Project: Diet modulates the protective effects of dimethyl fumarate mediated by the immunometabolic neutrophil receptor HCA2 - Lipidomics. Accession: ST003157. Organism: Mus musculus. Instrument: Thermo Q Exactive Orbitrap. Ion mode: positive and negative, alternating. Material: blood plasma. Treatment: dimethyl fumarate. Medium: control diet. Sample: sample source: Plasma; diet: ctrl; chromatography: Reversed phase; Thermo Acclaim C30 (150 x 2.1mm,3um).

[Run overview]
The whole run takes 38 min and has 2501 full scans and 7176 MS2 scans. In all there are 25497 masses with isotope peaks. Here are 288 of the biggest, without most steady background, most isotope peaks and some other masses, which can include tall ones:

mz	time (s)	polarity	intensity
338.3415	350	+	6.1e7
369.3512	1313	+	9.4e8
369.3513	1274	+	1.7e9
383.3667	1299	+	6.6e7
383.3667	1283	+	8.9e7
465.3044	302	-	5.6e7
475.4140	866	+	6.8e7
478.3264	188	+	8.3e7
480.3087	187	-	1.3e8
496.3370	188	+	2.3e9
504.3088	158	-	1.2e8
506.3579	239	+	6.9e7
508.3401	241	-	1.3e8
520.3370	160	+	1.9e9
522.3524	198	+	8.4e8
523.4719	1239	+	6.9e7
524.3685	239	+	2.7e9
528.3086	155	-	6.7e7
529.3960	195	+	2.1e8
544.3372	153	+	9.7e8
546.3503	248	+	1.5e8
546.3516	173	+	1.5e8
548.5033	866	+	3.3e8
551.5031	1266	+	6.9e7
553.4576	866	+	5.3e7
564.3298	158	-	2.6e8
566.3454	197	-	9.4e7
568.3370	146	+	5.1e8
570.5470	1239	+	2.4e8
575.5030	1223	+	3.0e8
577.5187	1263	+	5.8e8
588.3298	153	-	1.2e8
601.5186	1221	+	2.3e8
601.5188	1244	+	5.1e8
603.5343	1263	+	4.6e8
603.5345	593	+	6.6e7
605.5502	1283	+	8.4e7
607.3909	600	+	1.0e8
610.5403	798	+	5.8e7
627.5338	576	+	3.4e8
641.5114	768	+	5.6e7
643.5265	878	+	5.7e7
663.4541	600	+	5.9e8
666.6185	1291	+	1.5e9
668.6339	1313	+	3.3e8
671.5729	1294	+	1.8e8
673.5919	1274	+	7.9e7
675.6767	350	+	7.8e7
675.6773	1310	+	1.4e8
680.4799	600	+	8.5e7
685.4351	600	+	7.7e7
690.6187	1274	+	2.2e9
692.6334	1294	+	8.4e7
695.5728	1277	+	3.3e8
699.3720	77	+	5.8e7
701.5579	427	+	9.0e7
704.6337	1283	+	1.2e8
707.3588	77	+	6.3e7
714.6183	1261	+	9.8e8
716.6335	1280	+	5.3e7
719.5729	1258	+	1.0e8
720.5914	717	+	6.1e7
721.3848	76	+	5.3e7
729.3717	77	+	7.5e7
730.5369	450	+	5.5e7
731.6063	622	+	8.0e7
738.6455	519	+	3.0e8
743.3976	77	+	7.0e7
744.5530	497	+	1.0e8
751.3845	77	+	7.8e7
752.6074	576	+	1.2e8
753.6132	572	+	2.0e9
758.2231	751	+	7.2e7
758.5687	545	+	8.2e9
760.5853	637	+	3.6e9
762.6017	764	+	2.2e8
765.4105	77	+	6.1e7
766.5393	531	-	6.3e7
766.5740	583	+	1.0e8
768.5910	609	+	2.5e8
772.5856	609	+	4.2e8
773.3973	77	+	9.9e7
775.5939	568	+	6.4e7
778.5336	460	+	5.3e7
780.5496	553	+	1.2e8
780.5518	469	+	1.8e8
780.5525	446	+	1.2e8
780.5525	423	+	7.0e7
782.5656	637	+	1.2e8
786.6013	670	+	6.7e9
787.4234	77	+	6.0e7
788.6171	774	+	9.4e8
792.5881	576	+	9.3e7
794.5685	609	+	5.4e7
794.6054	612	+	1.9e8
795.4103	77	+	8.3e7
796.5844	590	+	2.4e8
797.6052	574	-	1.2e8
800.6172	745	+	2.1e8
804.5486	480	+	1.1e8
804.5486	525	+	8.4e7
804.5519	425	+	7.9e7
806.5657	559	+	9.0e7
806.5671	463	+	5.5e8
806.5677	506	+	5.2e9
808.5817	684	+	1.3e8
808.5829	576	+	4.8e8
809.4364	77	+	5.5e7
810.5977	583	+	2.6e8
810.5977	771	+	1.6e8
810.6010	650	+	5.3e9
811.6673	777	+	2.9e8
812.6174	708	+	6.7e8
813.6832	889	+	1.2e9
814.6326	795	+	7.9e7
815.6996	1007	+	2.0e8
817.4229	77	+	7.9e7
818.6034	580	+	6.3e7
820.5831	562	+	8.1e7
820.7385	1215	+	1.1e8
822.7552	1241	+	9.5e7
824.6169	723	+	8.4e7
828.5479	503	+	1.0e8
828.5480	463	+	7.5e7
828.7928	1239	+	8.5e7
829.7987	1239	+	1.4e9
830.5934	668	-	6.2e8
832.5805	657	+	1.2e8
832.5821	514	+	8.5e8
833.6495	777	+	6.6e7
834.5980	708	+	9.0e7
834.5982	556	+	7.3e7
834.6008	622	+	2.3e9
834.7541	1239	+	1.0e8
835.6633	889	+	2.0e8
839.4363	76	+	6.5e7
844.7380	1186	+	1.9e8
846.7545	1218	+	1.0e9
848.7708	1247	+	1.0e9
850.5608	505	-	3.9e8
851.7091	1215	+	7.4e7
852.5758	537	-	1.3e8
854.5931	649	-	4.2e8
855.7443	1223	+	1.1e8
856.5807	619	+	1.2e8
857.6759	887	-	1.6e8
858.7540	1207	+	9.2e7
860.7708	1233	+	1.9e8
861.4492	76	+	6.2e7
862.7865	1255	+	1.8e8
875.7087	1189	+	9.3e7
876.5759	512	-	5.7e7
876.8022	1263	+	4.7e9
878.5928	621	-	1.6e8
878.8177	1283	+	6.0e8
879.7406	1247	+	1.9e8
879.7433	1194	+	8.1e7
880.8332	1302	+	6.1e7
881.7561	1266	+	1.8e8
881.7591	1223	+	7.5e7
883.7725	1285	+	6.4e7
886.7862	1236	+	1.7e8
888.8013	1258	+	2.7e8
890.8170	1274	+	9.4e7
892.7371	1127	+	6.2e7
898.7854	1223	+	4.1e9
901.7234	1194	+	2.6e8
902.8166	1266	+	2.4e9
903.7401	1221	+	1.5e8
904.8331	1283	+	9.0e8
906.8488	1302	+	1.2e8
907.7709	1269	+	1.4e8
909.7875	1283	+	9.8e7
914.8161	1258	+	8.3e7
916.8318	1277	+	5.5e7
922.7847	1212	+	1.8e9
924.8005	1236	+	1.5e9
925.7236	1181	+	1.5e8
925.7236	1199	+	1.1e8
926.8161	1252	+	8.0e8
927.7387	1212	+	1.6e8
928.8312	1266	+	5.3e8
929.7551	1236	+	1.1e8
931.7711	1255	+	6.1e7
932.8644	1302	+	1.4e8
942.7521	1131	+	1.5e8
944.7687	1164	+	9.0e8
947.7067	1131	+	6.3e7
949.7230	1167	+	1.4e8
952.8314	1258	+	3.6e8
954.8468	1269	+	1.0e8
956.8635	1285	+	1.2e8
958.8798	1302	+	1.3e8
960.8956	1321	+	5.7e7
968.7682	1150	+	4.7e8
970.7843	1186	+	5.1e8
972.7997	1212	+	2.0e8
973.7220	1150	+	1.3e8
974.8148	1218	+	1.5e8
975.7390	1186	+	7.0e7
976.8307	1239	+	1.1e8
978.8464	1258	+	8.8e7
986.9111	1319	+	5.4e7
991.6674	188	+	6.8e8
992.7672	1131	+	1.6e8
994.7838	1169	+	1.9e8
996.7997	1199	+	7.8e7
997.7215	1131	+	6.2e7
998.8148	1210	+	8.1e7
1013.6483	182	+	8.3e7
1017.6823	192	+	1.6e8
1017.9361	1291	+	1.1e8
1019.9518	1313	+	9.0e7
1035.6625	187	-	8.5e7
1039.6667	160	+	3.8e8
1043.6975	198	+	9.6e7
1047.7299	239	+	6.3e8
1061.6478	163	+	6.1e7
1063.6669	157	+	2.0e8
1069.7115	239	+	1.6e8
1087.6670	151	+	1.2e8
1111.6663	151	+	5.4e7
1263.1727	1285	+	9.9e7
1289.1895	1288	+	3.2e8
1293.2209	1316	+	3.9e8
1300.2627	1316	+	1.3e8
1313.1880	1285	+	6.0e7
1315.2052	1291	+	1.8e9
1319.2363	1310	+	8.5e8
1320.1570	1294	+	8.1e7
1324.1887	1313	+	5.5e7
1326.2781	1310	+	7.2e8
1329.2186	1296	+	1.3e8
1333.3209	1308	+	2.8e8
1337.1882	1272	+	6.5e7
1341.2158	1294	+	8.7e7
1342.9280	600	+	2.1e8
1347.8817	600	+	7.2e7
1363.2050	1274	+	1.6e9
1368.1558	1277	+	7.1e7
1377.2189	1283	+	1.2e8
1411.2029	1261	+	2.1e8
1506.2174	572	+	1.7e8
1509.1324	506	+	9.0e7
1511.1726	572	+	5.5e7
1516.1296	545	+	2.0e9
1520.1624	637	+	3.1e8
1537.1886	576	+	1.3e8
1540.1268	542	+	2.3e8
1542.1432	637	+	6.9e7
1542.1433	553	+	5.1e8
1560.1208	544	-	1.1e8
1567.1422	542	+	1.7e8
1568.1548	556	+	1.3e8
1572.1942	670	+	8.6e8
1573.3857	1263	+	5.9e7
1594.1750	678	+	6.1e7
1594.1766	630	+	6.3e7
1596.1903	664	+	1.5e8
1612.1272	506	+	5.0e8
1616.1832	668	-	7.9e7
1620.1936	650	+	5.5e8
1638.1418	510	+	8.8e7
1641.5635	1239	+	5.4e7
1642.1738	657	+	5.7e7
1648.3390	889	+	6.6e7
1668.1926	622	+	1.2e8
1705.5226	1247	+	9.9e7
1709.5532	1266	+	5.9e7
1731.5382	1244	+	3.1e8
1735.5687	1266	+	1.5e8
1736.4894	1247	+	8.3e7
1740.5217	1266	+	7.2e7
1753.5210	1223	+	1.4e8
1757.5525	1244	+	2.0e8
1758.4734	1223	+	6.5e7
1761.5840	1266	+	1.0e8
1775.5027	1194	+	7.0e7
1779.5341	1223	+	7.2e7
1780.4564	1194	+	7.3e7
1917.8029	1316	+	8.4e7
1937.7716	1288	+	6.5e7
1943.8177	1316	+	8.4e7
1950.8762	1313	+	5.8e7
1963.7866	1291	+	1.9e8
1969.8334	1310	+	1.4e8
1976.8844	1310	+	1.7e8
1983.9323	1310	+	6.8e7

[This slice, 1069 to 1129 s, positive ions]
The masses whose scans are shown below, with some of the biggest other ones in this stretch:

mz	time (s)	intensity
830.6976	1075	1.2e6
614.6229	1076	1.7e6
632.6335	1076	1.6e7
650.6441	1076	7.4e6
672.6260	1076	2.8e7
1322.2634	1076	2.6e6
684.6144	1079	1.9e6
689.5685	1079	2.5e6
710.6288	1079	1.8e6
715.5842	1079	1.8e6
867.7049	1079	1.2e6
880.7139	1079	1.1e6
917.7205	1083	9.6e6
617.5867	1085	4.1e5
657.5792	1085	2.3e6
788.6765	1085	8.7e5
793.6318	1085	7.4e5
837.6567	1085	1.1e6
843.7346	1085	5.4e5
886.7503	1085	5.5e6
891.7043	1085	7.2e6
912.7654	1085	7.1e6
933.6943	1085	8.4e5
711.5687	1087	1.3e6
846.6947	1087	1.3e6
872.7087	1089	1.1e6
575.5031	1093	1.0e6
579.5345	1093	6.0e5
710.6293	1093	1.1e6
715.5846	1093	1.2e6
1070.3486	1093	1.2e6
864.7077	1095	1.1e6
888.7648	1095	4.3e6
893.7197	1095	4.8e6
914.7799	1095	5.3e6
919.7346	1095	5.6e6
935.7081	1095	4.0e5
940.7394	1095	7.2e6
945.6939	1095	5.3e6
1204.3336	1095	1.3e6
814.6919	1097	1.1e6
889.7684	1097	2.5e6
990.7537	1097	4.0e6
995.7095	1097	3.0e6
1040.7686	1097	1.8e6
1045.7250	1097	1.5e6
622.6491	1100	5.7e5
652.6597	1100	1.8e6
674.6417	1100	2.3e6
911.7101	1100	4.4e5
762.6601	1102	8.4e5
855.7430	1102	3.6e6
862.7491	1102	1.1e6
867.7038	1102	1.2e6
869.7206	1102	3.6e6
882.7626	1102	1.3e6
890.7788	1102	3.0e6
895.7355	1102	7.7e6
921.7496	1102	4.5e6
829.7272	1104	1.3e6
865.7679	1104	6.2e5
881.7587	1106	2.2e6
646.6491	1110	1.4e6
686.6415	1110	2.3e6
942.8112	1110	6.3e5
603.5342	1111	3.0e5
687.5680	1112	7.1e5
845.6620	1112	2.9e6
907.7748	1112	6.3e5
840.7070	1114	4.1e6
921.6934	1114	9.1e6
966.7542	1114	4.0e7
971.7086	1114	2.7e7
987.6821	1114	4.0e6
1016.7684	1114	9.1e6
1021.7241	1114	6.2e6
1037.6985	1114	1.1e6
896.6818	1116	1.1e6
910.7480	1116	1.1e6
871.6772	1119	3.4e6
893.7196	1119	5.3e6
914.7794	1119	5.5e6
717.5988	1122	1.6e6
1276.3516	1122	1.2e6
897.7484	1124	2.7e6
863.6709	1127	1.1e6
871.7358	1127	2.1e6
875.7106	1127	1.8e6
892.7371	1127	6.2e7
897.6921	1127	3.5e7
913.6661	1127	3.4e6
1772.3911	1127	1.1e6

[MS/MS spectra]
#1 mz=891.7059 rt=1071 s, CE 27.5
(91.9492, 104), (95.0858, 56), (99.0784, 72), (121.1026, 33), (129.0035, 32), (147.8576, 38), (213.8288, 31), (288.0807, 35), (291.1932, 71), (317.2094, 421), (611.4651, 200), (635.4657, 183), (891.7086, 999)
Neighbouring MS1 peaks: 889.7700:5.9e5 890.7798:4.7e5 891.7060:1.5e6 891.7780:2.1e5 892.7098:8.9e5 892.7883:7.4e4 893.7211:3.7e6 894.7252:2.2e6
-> Best ion formula, uncertain: C55H96NaO7+.
Annotated peaks:
- 891.7086: C55H96NaO7+ precursor
- 635.4657: C39H64NaO5+
- 317.2094: C18H30NaO3+
- 291.1932: C16H28NaO3+
- 121.1026: C9H13+
- 95.0858: C7H11+

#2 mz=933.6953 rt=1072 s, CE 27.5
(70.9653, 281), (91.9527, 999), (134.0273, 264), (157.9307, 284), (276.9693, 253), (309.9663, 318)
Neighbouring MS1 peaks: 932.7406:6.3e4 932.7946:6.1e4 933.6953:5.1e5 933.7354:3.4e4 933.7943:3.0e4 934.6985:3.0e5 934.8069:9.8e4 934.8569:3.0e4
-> Composition C57H98KO7+; not identified further. Another ion of the same compound would help confirm this. Much of the strong signal is not assigned to this ion.

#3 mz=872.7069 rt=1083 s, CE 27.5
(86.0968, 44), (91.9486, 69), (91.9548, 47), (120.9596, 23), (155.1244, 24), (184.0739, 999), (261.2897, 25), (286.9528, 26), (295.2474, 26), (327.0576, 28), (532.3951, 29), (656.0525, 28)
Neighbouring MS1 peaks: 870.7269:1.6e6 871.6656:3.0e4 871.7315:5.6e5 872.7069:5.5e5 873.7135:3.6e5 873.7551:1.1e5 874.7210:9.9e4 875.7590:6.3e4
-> Level 3: PC 42:1 | C50H98NO8P | [M+H]+. Sum composition; the individual chains are not resolved.
Annotated peaks:
- 184.0739: C5H15NO4P+
- 86.0968: C5H12N+

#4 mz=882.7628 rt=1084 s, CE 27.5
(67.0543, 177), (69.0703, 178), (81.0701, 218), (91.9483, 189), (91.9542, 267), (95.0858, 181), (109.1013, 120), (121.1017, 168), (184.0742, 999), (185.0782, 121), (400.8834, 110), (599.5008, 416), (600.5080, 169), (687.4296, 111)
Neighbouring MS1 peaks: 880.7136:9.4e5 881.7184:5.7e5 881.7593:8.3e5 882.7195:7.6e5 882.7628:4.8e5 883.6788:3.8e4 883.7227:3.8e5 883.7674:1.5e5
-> Small ions: 121.1017 C9H13+, 109.1013 C8H13+, 95.0858 C7H11+, 81.0701 C6H9+, 69.0703 C5H9+, 67.0543 C5H7+. No formula scored well. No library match. The spectrum may be mixed.

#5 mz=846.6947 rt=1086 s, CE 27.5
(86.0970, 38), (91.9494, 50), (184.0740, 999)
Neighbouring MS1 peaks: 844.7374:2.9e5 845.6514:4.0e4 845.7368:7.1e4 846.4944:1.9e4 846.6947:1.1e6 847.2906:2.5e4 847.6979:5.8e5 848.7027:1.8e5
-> phosphatidylcholine; PC 40:0; C48H96NO8P; [M+H]+.
Annotated peaks:
- 184.0740: C5H15NO4P+

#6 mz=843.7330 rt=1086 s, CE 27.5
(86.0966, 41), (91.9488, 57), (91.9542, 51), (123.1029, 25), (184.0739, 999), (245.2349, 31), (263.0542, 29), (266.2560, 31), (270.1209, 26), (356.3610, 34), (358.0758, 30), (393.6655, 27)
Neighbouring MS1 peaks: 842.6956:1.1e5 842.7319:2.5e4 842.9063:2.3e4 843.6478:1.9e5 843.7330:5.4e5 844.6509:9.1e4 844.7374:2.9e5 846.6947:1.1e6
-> Lipid: SM 44:1;O2 (C49H99N2O6P, [M+H]+).
Annotated peaks:
- 184.0739: C5H15NO4P+
- 86.0966: C5H12N+

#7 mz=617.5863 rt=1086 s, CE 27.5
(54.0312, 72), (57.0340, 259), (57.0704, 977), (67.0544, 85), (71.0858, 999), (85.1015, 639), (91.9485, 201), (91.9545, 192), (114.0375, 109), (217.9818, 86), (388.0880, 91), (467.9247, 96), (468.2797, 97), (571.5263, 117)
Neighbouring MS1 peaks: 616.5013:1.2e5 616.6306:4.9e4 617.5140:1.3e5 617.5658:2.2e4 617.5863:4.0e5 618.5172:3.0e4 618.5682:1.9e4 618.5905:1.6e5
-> Tentative formulas, best first: C41H77O3+, score 0.69. If right, neutral C41H76O3, [M+H]+. Under C41H77O3+: fragments: 85.1015 C6H13+, 71.0858 C5H11+, 67.0544 C5H7+, 57.0704 C4H9+, 57.0340 C3H5O+. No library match.

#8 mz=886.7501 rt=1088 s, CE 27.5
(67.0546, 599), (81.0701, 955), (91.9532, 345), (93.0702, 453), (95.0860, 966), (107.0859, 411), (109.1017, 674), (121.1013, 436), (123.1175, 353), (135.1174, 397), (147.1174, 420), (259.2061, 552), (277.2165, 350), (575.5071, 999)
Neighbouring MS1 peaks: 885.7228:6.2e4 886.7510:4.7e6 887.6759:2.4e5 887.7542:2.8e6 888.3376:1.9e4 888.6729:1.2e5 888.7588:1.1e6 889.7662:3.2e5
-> Ion C55H100NO7+, likely [M+NH4]+ of C55H96O7; structure open. Estimated probability 0.92.
Annotated peaks:
- 575.5071: C37H67O4+
- 277.2165: C18H29O2+
- 259.2061: C18H27O+
- 147.1174: C11H15+
- 135.1174: C10H15+
- 123.1175: C9H15+
- 121.1013: C9H13+
- 109.1017: C8H13+
- 107.0859: C8H11+
- 95.0860: C7H11+
- 93.0702: C7H9+
- 81.0701: C6H9+
- 67.0546: C5H7+

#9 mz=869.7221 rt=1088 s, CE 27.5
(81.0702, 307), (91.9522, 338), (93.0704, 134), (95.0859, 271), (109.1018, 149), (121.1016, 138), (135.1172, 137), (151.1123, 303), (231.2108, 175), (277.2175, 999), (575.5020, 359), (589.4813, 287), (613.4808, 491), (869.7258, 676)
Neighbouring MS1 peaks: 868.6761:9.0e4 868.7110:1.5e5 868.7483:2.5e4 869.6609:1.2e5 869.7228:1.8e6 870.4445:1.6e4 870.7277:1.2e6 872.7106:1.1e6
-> Best ion formula, uncertain: C53H98NaO7+.
Annotated peaks:
- 869.7258: C53H98NaO7+ precursor
- 613.4808: C37H66NaO5+
- 277.2175: C18H29O2+
- 151.1123: C10H15O+
- 135.1172: C10H15+
- 121.1016: C9H13+
- 109.1018: C8H13+
- 95.0859: C7H11+
- 93.0704: C7H9+
- 81.0702: C6H9+

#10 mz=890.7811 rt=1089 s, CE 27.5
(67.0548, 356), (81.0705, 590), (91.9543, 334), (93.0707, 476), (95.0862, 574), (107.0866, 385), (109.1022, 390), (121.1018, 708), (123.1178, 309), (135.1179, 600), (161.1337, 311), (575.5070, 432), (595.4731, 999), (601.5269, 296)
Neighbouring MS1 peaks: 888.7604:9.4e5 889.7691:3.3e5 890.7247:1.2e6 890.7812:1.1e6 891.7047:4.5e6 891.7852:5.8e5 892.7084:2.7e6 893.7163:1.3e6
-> Best ion formula, uncertain: C55H104NO7+. Another ion of the same compound would help confirm this. Estimated probability 0.70. The spectrum may be mixed.
Annotated peaks:
- 575.5070: C37H67O4+
- 161.1337: C12H17+
- 135.1179: C10H15+
- 123.1178: C9H15+
- 121.1018: C9H13+
- 109.1022: C8H13+
- 107.0866: C8H11+
- 95.0862: C7H11+
- 93.0707: C7H9+
- 81.0705: C6H9+
- 67.0548: C5H7+

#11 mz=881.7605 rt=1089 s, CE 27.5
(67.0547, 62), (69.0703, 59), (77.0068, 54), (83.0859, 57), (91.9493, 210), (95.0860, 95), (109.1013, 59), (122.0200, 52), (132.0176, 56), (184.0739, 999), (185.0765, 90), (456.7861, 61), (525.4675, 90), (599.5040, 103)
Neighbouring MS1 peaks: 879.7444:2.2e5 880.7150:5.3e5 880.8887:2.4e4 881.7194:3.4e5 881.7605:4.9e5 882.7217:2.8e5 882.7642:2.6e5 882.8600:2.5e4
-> Small ions: 109.1013 C8H13+, 95.0860 C7H11+, 83.0859 C6H11+, 69.0703 C5H9+, 67.0547 C5H7+. No formula scored well. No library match.

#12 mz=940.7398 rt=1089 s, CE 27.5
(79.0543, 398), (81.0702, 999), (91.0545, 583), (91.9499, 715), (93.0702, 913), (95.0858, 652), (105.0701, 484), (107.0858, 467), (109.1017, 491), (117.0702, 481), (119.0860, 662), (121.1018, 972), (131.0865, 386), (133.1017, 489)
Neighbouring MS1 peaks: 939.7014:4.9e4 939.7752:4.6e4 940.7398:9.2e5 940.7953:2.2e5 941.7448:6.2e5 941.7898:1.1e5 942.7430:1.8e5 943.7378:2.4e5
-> Ion C61H98NO6+, likely [M+NH4]+ of C61H94O6; structure open. Estimated probability 0.94. Class: Glycerolipids.
Annotated peaks:
- 133.1017: C10H13+
- 131.0865: C10H11+
- 121.1018: C9H13+
- 119.0860: C9H11+
- 117.0702: C9H9+
- 109.1017: C8H13+
- 107.0858: C8H11+
- 105.0701: C8H9+
- 95.0858: C7H11+
- 93.0702: C7H9+
- 91.0545: C7H7+
- 81.0702: C6H9+
- 79.0543: C6H7+

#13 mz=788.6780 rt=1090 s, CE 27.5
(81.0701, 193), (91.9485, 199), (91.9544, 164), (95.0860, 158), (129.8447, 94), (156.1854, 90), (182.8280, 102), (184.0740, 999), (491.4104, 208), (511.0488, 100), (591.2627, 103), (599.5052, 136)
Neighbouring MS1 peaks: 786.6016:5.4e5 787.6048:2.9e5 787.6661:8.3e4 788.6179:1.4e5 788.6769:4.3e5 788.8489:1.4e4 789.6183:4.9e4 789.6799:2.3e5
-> [M+NH4]+ of TG 46:4, C49H86O6 (rule-based lipid annotation).
Annotated peaks:
- 599.5052: C39H67O4+ loss of C10H23NO2
- 491.4104: C31H55O4+
- 95.0860: C7H11+
- 81.0701: C6H9+

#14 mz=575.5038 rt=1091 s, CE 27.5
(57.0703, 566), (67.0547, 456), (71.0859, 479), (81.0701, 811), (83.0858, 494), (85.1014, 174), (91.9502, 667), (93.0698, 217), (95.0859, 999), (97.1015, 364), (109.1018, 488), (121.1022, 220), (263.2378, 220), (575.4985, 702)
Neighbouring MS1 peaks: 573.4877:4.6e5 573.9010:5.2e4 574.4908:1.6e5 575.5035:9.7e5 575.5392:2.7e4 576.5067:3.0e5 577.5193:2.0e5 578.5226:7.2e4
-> Small ions: 121.1022 C9H13+, 109.1018 C8H13+, 97.1015 C7H13+, 95.0859 C7H11+, 93.0698 C7H9+, 85.1014 C6H13+, 83.0858 C6H11+, 81.0701 C6H9+, 71.0859 C5H11+, 67.0547 C5H7+, 57.0703 C4H9+. No formula scored well. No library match.

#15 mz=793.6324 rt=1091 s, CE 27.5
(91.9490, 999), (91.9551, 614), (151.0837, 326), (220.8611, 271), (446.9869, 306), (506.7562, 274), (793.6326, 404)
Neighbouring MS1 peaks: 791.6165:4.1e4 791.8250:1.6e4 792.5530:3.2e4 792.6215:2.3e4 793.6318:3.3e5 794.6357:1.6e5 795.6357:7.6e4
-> Elutes with scan 13, and the two masses fit one molecule, C49H86O6, as [M+NH4]+ there and [M+Na]+ here. The ion is then C49H86NaO6+.

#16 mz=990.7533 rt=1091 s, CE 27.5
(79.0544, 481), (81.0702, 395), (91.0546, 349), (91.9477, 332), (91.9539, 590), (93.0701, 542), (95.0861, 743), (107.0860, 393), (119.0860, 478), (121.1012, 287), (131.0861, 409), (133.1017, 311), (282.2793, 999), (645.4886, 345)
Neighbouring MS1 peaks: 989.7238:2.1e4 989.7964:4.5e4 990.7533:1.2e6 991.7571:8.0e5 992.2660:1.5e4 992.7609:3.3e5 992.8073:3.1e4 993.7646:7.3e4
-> Best ion formula, uncertain: C65H100NO6+. Estimated probability 0.71.
Annotated peaks:
- 645.4886: C43H65O4+
- 282.2793: C18H36NO+
- 133.1017: C10H13+
- 131.0861: C10H11+
- 121.1012: C9H13+
- 119.0860: C9H11+
- 107.0860: C8H11+
- 95.0861: C7H11+
- 93.0701: C7H9+
- 91.0546: C7H7+
- 81.0702: C6H9+
- 79.0544: C6H7+

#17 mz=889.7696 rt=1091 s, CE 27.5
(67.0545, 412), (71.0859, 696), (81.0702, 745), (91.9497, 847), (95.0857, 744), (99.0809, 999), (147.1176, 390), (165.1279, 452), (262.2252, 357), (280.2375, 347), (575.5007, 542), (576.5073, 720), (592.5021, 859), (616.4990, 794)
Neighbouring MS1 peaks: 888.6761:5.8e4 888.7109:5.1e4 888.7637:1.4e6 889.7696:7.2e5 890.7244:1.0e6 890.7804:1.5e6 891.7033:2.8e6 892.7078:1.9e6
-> Best ion formula, uncertain: C55H102NO7+. The selected precursor is its M+1 isotope peak. Estimated probability 0.78.

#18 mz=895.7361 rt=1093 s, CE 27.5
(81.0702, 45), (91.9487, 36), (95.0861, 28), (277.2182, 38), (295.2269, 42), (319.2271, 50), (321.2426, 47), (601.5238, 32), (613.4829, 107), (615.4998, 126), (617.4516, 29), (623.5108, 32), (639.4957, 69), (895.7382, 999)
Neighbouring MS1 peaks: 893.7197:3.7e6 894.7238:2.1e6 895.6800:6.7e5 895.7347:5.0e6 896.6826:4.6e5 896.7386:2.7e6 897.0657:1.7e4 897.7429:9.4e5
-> Comes out with scan 10, and the two masses fit one molecule, C55H100O7, as [M+NH4]+ there and [M+Na]+ here. So this ion is probably C55H100NaO7+.
Annotated peaks:
- 895.7382: C55H100NaO7+ precursor
- 639.4957: C39H68NaO5+
- 601.5238: C39H69O4+
- 277.2182: C18H29O2+
- 95.0861: C7H11+
- 81.0702: C6H9+

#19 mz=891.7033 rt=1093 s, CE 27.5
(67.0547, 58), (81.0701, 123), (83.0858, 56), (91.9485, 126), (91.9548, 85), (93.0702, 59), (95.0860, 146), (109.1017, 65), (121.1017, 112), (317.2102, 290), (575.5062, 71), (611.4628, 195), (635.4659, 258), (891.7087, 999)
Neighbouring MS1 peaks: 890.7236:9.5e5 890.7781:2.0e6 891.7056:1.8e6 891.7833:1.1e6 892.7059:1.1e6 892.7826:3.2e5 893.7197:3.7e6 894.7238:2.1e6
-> Comes out with scan 8, and the two masses fit one molecule, C55H96O7, as [M+NH4]+ there and [M+Na]+ here. So this ion is probably C55H96NaO7+.
Annotated peaks:
- 891.7087: C55H96NaO7+ precursor
- 635.4659: C39H64NaO5+
- 611.4628: C37H64NaO5+
- 121.1017: C9H13+
- 109.1017: C8H13+
- 95.0860: C7H11+
- 93.0702: C7H9+
- 83.0858: C6H11+
- 81.0701: C6H9+
- 67.0547: C5H7+

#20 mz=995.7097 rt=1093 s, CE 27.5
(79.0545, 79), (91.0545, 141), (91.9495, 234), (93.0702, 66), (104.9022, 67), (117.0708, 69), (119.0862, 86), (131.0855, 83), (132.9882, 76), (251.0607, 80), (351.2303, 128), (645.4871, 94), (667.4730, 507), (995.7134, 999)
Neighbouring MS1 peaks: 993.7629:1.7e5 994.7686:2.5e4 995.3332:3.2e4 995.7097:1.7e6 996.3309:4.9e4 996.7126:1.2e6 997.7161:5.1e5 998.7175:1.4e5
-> Best ion formula, uncertain: C65H96NaO6+.
Annotated peaks:
- 995.7134: C65H96NaO6+ precursor
- 131.0855: C10H11+
- 119.0862: C9H11+
- 117.0708: C9H9+
- 93.0702: C7H9+
- 91.0545: C7H7+
- 79.0545: C6H7+

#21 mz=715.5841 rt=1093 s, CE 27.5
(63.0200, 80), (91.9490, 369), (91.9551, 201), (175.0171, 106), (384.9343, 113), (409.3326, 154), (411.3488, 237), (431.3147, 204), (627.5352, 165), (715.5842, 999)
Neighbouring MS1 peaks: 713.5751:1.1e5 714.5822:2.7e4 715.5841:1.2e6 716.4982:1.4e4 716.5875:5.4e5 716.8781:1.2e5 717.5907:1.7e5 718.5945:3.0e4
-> Composition C43H80NaO6+; not identified further. Estimated probability 0.97. Class: Glycerolipids. Another ion of the same compound would help confirm this.
Annotated peaks:
- 715.5842: C43H80NaO6+ precursor
- 431.3147: C25H44NaO4+

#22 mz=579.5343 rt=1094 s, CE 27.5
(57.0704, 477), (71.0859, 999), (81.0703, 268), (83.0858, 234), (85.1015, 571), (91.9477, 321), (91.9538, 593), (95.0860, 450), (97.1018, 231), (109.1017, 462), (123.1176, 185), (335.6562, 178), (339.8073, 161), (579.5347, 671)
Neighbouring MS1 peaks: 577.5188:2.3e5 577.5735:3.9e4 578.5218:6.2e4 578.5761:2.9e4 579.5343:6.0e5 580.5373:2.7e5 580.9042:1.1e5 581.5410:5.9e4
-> Ion C37H71O4+, likely [M+H-H2O]+ of C37H72O5; structure open. Estimated probability 0.82. Class: Glycerolipids.
Annotated peaks:
- 579.5347: C37H71O4+ precursor
- 123.1176: C9H15+
- 109.1017: C8H13+
- 97.1018: C7H13+
- 95.0860: C7H11+
- 85.1015: C6H13+
- 83.0858: C6H11+
- 81.0703: C6H9+
- 71.0859: C5H11+
- 57.0704: C4H9+

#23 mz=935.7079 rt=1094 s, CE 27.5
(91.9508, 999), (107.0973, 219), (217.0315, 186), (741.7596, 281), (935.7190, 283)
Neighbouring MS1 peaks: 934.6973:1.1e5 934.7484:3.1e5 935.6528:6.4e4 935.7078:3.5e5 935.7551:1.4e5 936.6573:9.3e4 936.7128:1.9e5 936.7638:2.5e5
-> Composition C57H100KO7+; not identified further. Another ion of the same compound would help confirm this. Much of the strong signal is not assigned to this ion.

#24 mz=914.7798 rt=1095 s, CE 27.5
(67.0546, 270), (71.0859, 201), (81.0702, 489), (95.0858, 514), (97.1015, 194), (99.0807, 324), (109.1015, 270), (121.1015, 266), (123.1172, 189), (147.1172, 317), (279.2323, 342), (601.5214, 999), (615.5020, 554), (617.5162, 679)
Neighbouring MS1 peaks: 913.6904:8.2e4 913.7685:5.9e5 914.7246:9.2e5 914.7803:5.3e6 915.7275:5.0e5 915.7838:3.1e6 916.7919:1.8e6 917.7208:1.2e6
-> Comes out with scan 23, and together they fit one molecule, C57H100O7, as [M+K]+ there and [M+NH4]+ here. So this ion is probably C57H104NO7+.
Annotated peaks:
- 617.5162: C39H69O5+
- 615.5020: C39H67O5+
- 601.5214: C39H69O4+
- 279.2323: C18H31O2+
- 147.1172: C11H15+
- 123.1172: C9H15+
- 121.1015: C9H13+
- 109.1015: C8H13+
- 99.0807: C6H11O+
- 97.1015: C7H13+
- 95.0858: C7H11+
- 81.0702: C6H9+
- 71.0859: C5H11+
- 67.0546: C5H7+

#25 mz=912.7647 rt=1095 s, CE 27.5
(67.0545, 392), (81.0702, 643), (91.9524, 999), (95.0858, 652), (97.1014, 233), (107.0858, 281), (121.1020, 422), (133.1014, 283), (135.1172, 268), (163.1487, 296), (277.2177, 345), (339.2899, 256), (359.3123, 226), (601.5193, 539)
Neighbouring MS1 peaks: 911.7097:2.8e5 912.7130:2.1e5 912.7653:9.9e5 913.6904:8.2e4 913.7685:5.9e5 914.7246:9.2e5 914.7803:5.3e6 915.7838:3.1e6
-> This mass peaks at the same time as that of scan 2, and together they fit one molecule, C57H98O7, as [M+K]+ there and [M+NH4]+ here. From this scan alone: Best ion formula, uncertain: C55H103NNaO7+. Another ion of the same compound would help confirm this. Estimated probability 0.86.
Annotated peaks:
- 277.2177: C18H29O2+
- 163.1487: C12H19+
- 135.1172: C10H15+
- 133.1014: C10H13+
- 121.1020: C9H13+
- 107.0858: C8H11+
- 97.1014: C7H13+
- 95.0858: C7H11+
- 81.0702: C6H9+
- 67.0545: C5H7+

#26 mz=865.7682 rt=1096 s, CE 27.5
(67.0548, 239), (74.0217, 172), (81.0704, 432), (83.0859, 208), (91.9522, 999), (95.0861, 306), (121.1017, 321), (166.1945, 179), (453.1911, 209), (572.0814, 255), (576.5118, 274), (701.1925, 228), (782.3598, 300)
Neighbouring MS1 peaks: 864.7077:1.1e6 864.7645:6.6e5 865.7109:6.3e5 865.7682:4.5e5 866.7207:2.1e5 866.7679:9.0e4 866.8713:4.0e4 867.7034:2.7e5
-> Small ions: 121.1017 C9H13+, 95.0861 C7H11+, 83.0859 C6H11+, 81.0704 C6H9+, 67.0548 C5H7+. No formula scored well. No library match. The spectrum may be mixed.

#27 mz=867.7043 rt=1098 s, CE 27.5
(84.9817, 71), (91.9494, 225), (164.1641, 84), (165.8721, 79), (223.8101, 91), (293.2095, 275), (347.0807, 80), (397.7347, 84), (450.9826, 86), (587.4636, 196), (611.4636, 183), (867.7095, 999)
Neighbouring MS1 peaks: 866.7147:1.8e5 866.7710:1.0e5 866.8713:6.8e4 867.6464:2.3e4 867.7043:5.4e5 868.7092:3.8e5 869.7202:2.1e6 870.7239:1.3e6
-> Best ion formula, uncertain: C53H96NaO7+. Another ion of the same compound would help confirm this.

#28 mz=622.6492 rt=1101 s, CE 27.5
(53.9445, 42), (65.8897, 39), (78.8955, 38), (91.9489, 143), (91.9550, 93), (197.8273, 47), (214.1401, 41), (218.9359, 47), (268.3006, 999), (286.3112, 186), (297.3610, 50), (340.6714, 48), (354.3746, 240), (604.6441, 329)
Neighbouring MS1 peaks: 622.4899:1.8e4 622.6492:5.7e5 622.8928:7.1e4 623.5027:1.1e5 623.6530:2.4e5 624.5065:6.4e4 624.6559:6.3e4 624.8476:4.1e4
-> Ion C41H84NO2+, likely [M+H]+ of C41H83NO2; structure open. Estimated probability 0.96. Class: Fatty Acyls.
Annotated peaks:
- 604.6441: C41H82NO+ loss of H2O
- 354.3746: C23H48NO+
- 286.3112: C18H40NO+
- 268.3006: C18H38N+
Possible structures for C41H83NO2 [M+H]+ (probability):
- CCCCCCCCCCCCCCCCCCCCCCC(=O)NC(C)C(O)CCCCCCCCCCCCCCC (in silico): 0.19
- other: 0.81

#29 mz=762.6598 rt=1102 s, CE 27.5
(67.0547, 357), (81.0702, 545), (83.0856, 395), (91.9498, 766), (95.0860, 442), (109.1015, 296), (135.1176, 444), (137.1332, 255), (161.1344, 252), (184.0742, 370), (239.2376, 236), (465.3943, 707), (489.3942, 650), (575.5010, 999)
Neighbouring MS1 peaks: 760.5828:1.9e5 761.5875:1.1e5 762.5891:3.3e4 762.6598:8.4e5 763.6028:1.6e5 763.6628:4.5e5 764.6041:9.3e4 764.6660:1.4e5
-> Level 3: TG 44:3 | C47H84O6 | [M+NH4]+. Sum composition; the individual chains are not resolved.
Annotated peaks:
- 575.5010: C37H67O4+ loss of C10H21NO2
- 489.3942: C31H53O4+
- 465.3943: C29H53O4+
- 239.2376: C16H31O+
- 137.1332: C10H17+
- 135.1176: C10H15+
- 109.1015: C8H13+
- 95.0860: C7H11+
- 83.0856: C6H11+
- 81.0702: C6H9+
- 67.0547: C5H7+

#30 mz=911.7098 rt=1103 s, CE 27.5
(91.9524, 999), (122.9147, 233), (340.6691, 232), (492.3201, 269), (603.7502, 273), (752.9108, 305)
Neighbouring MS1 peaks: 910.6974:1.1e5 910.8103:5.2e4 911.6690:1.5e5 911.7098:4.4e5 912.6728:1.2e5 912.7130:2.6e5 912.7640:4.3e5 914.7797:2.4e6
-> This mass peaks at the same time as that of scan 10, and together they fit one molecule, C55H100O7, as [M+NH4]+ there and [M+K]+ here. That would make the ion C55H100KO7+.

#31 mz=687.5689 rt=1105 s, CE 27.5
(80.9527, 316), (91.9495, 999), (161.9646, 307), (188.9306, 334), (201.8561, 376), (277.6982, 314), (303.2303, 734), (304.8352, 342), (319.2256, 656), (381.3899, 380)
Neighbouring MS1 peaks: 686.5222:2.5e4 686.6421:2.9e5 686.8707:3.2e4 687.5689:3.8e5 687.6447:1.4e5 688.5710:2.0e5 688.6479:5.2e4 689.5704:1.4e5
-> Likely inorganic or metal-containing ion. Estimated probability 0.65.

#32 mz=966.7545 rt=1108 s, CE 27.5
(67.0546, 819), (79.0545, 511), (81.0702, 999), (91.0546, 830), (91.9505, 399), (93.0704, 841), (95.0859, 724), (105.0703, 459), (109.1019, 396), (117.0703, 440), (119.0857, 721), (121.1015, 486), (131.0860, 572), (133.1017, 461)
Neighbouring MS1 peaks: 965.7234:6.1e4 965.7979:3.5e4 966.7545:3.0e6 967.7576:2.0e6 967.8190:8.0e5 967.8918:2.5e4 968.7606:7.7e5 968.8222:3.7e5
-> Lipid: TG 60:13 (C63H96O6, [M+NH4]+).
Annotated peaks:
- 133.1017: C10H13+
- 131.0860: C10H11+
- 121.1015: C9H13+
- 119.0857: C9H11+
- 117.0703: C9H9+
- 109.1019: C8H13+
- 105.0703: C8H9+
- 95.0859: C7H11+
- 93.0704: C7H9+
- 91.0546: C7H7+
- 81.0702: C6H9+
- 79.0545: C6H7+
- 67.0546: C5H7+

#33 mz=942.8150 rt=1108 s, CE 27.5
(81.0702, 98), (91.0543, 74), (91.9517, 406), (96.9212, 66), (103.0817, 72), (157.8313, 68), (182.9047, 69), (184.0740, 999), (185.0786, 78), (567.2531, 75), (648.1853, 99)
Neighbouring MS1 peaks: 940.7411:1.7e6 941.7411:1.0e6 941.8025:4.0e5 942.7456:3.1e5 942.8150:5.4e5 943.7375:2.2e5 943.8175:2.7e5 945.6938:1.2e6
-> Small ions: 91.0543 C7H7+, 81.0702 C6H9+. No formula scored well. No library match.

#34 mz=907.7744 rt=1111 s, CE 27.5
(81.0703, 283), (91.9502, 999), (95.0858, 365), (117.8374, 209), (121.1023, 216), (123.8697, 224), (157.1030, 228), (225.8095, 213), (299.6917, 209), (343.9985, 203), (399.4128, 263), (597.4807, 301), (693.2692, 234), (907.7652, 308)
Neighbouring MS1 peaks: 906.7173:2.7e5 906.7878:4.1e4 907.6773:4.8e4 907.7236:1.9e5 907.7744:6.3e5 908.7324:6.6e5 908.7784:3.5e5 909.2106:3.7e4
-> Small ions: 121.1023 C9H13+, 95.0858 C7H11+, 81.0703 C6H9+. No formula scored well. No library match.

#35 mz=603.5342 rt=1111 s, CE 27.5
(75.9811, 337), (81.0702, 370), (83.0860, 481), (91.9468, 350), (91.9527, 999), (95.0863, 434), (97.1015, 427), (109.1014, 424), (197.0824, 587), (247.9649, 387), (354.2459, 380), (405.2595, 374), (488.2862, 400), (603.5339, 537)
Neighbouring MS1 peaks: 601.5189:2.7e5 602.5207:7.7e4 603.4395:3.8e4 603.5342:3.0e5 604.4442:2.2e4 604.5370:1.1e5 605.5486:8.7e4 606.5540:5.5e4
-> Best ion formula, uncertain: C39H71O4+. The call may need more than this one scan. Much of the strong signal is not assigned to this ion.

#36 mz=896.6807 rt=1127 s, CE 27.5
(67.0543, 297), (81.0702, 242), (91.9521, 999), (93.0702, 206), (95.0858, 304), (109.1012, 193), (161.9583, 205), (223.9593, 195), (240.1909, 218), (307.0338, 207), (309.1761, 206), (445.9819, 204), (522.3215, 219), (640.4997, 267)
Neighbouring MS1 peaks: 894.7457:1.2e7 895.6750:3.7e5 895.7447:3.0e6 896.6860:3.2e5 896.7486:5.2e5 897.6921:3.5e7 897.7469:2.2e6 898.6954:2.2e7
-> Small ions: 109.1012 C8H13+, 95.0858 C7H11+, 93.0702 C7H9+, 81.0702 C6H9+, 67.0543 C5H7+. No formula scored well. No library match. The spectrum may be mixed.

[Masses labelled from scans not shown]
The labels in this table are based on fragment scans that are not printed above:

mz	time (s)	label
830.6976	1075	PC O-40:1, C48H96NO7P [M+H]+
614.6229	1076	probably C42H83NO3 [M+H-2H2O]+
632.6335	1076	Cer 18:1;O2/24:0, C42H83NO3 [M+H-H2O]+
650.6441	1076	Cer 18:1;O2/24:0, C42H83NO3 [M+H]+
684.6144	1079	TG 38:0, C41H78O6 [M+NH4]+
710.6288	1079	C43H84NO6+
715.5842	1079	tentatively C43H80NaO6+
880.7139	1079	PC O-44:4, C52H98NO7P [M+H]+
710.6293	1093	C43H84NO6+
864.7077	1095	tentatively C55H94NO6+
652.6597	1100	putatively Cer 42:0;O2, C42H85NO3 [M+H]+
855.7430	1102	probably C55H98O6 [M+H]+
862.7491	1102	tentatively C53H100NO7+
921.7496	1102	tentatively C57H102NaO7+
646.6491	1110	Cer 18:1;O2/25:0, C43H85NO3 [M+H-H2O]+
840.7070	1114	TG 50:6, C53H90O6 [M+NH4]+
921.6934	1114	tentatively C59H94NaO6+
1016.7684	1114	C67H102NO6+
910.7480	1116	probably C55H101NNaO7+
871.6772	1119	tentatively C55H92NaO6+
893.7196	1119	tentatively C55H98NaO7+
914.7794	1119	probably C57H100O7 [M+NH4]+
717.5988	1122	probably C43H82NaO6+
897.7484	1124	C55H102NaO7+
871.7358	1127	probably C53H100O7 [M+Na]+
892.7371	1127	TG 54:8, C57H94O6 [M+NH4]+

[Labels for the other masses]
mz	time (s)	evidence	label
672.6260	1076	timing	probably [M+Na]+ of the molecule that gives 650.6441 (Cer 18:1;O2/24:0)
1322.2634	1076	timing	probably [2M+Na]+ of the molecule that gives 650.6441 (Cer 18:1;O2/24:0)
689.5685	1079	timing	probably [M+Na]+ of the molecule that gives 684.6144 (TG 38:0)
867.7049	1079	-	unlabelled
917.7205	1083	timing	probably [M+Na]+ of the molecule that gives 933.6943 (C57H98O7)
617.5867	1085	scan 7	unlabelled
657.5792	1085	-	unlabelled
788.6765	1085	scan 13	TG 46:4, C49H86O6 [M+NH4]+
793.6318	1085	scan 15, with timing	probably [M+Na]+ of the molecule that gives 788.6765 (TG 46:4)
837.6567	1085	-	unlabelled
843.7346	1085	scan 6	SM 44:1;O2, C49H99N2O6P [M+H]+
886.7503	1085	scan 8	probably C55H96O7 [M+NH4]+
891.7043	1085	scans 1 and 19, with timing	probably [M+Na]+ of the molecule that gives 886.7503 (C55H96O7)
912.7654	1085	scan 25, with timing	tentatively C55H103NNaO7+, though it may just be [M+NH4]+ of the molecule that gives 933.6943 (C57H98O7)
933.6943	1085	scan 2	probably C57H98KO7+ (the spectrum may be mixed), which with 917.7205 fits [M+K]+ of C57H98O7
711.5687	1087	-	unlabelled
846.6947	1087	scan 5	PC 40:0, C48H96NO8P [M+H]+
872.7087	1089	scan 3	PC 42:1, C50H98NO8P [M+H]+
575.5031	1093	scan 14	unlabelled
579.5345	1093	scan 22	probably C37H72O5 [M+H-H2O]+
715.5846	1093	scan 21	probably C43H80NaO6+
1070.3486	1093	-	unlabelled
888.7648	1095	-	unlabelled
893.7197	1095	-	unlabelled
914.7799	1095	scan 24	tentatively C57H104NO7+, which with 919.7346 and 935.7081 fits [M+NH4]+ of C57H100O7
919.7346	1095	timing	probably [M+Na]+ of the molecule that gives 914.7799 (tentatively C57H100O7)
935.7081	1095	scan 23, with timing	probably [M+K]+ of the molecule that gives 914.7799 (tentatively C57H100O7)
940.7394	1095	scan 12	probably C61H94O6 [M+NH4]+
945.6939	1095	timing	probably [M+Na]+ of the molecule that gives 940.7394 (C61H94O6)
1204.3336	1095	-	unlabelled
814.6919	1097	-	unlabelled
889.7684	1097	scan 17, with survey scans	probably an isotope peak of 888.7648
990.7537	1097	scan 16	tentatively C65H100NO6+
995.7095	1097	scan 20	tentatively C65H96NaO6+
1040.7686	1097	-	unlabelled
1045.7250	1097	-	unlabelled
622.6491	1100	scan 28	probably C41H83NO2 [M+H]+
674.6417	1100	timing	probably [M+Na]+ of the molecule that gives 652.6597 (putatively Cer 42:0;O2)
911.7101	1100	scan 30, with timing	probably [M+K]+ of the molecule that gives 895.7355 (tentatively C55H100O7)
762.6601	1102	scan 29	TG 44:3, C47H84O6 [M+NH4]+
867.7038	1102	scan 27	tentatively C53H96NaO7+
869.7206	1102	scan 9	tentatively C53H98NaO7+
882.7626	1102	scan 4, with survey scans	probably an isotope peak of 881.7587
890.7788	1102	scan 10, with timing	probably [M+NH4]+ of the molecule that gives 895.7355 (tentatively C55H100O7)
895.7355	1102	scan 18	tentatively C55H100NaO7+, which with 890.7788 and 911.7101 fits [M+Na]+ of C55H100O7
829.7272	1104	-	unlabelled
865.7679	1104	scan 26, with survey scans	probably an isotope peak of 864.7640
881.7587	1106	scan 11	unlabelled
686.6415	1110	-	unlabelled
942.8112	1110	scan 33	unlabelled
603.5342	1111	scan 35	tentatively C39H71O4+ (the spectrum may be mixed)
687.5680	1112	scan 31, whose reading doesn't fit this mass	unlabelled
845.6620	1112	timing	probably [M+Na]+ of the molecule that gives 840.7070 (TG 50:6)
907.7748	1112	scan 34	unlabelled
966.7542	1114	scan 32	TG 60:13, C63H96O6 [M+NH4]+
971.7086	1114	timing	probably [M+Na]+ of the molecule that gives 966.7542 (TG 60:13)
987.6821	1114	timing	probably [M+K]+ of the molecule that gives 966.7542 (TG 60:13)
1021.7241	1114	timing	probably [M+Na]+ of the molecule that gives 1016.7684 (C67H98O6)
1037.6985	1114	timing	probably [M+K]+ of the molecule that gives 1016.7684 (C67H98O6)
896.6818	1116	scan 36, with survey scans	probably an isotope peak of 895.6787
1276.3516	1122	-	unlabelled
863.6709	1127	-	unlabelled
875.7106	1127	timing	probably [M+H]+ of the molecule that gives 892.7371 (TG 54:8)
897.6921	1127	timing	probably [M+Na]+ of the molecule that gives 892.7371 (TG 54:8)
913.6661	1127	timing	probably [M+K]+ of the molecule that gives 892.7371 (TG 54:8)
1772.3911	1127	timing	probably [2M+Na]+ of the molecule that gives 892.7371 (TG 54:8)

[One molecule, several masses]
- At 1076 s, 3 masses probably come from one molecule, Cer 18:1;O2/24:0 (C42H83NO3): 650.6441 [M+H]+, 672.6260 [M+Na]+ and 1322.2634 [2M+Na]+.
- At 1079 s, 2 masses probably come from one molecule, TG 38:0 (C41H78O6): 684.6144 [M+NH4]+ and 689.5685 [M+Na]+.
- At 1085 s, 2 masses probably come from one molecule, TG 46:4 (C49H86O6): 788.6765 [M+NH4]+ and 793.6318 [M+Na]+.
- At 1085 s, 2 masses probably come from one molecule, C55H96O7: 886.7503 [M+NH4]+ and 891.7043 [M+Na]+.
- At 1085 s, 2 masses probably come from one molecule, C57H98O7: 933.6943 [M+K]+ and 917.7205 [M+Na]+.
- At 1095 s, 2 masses probably come from one molecule, C61H94O6: 940.7394 [M+NH4]+ and 945.6939 [M+Na]+.
- At 1095 s, 3 masses probably come from one molecule, C57H100O7: 914.7799 [M+NH4]+, 919.7346 [M+Na]+ and 935.7081 [M+K]+.
- At 1100 s, 2 masses probably come from one molecule, putatively Cer 42:0;O2 (C42H85NO3): 652.6597 [M+H]+ and 674.6417 [M+Na]+.
- At 1102 s, 3 masses probably come from one molecule, C55H100O7: 895.7355 [M+Na]+, 890.7788 [M+NH4]+ and 911.7101 [M+K]+.
- At 1114 s, 3 masses probably come from one molecule, TG 60:13 (C63H96O6): 966.7542 [M+NH4]+, 971.7086 [M+Na]+ and 987.6821 [M+K]+.
- At 1114 s, 2 masses probably come from one molecule, TG 50:6 (C53H90O6): 840.7070 [M+NH4]+ and 845.6620 [M+Na]+.
- At 1114 s, 3 masses probably come from one molecule, C67H98O6: 1016.7684 [M+NH4]+, 1021.7241 [M+Na]+ and 1037.6985 [M+K]+.
- At 1127 s, 5 masses probably come from one molecule, TG 54:8 (C57H94O6): 892.7371 [M+NH4]+, 875.7106 [M+H]+, 897.6921 [M+Na]+, 913.6661 [M+K]+ and 1772.3911 [2M+Na]+.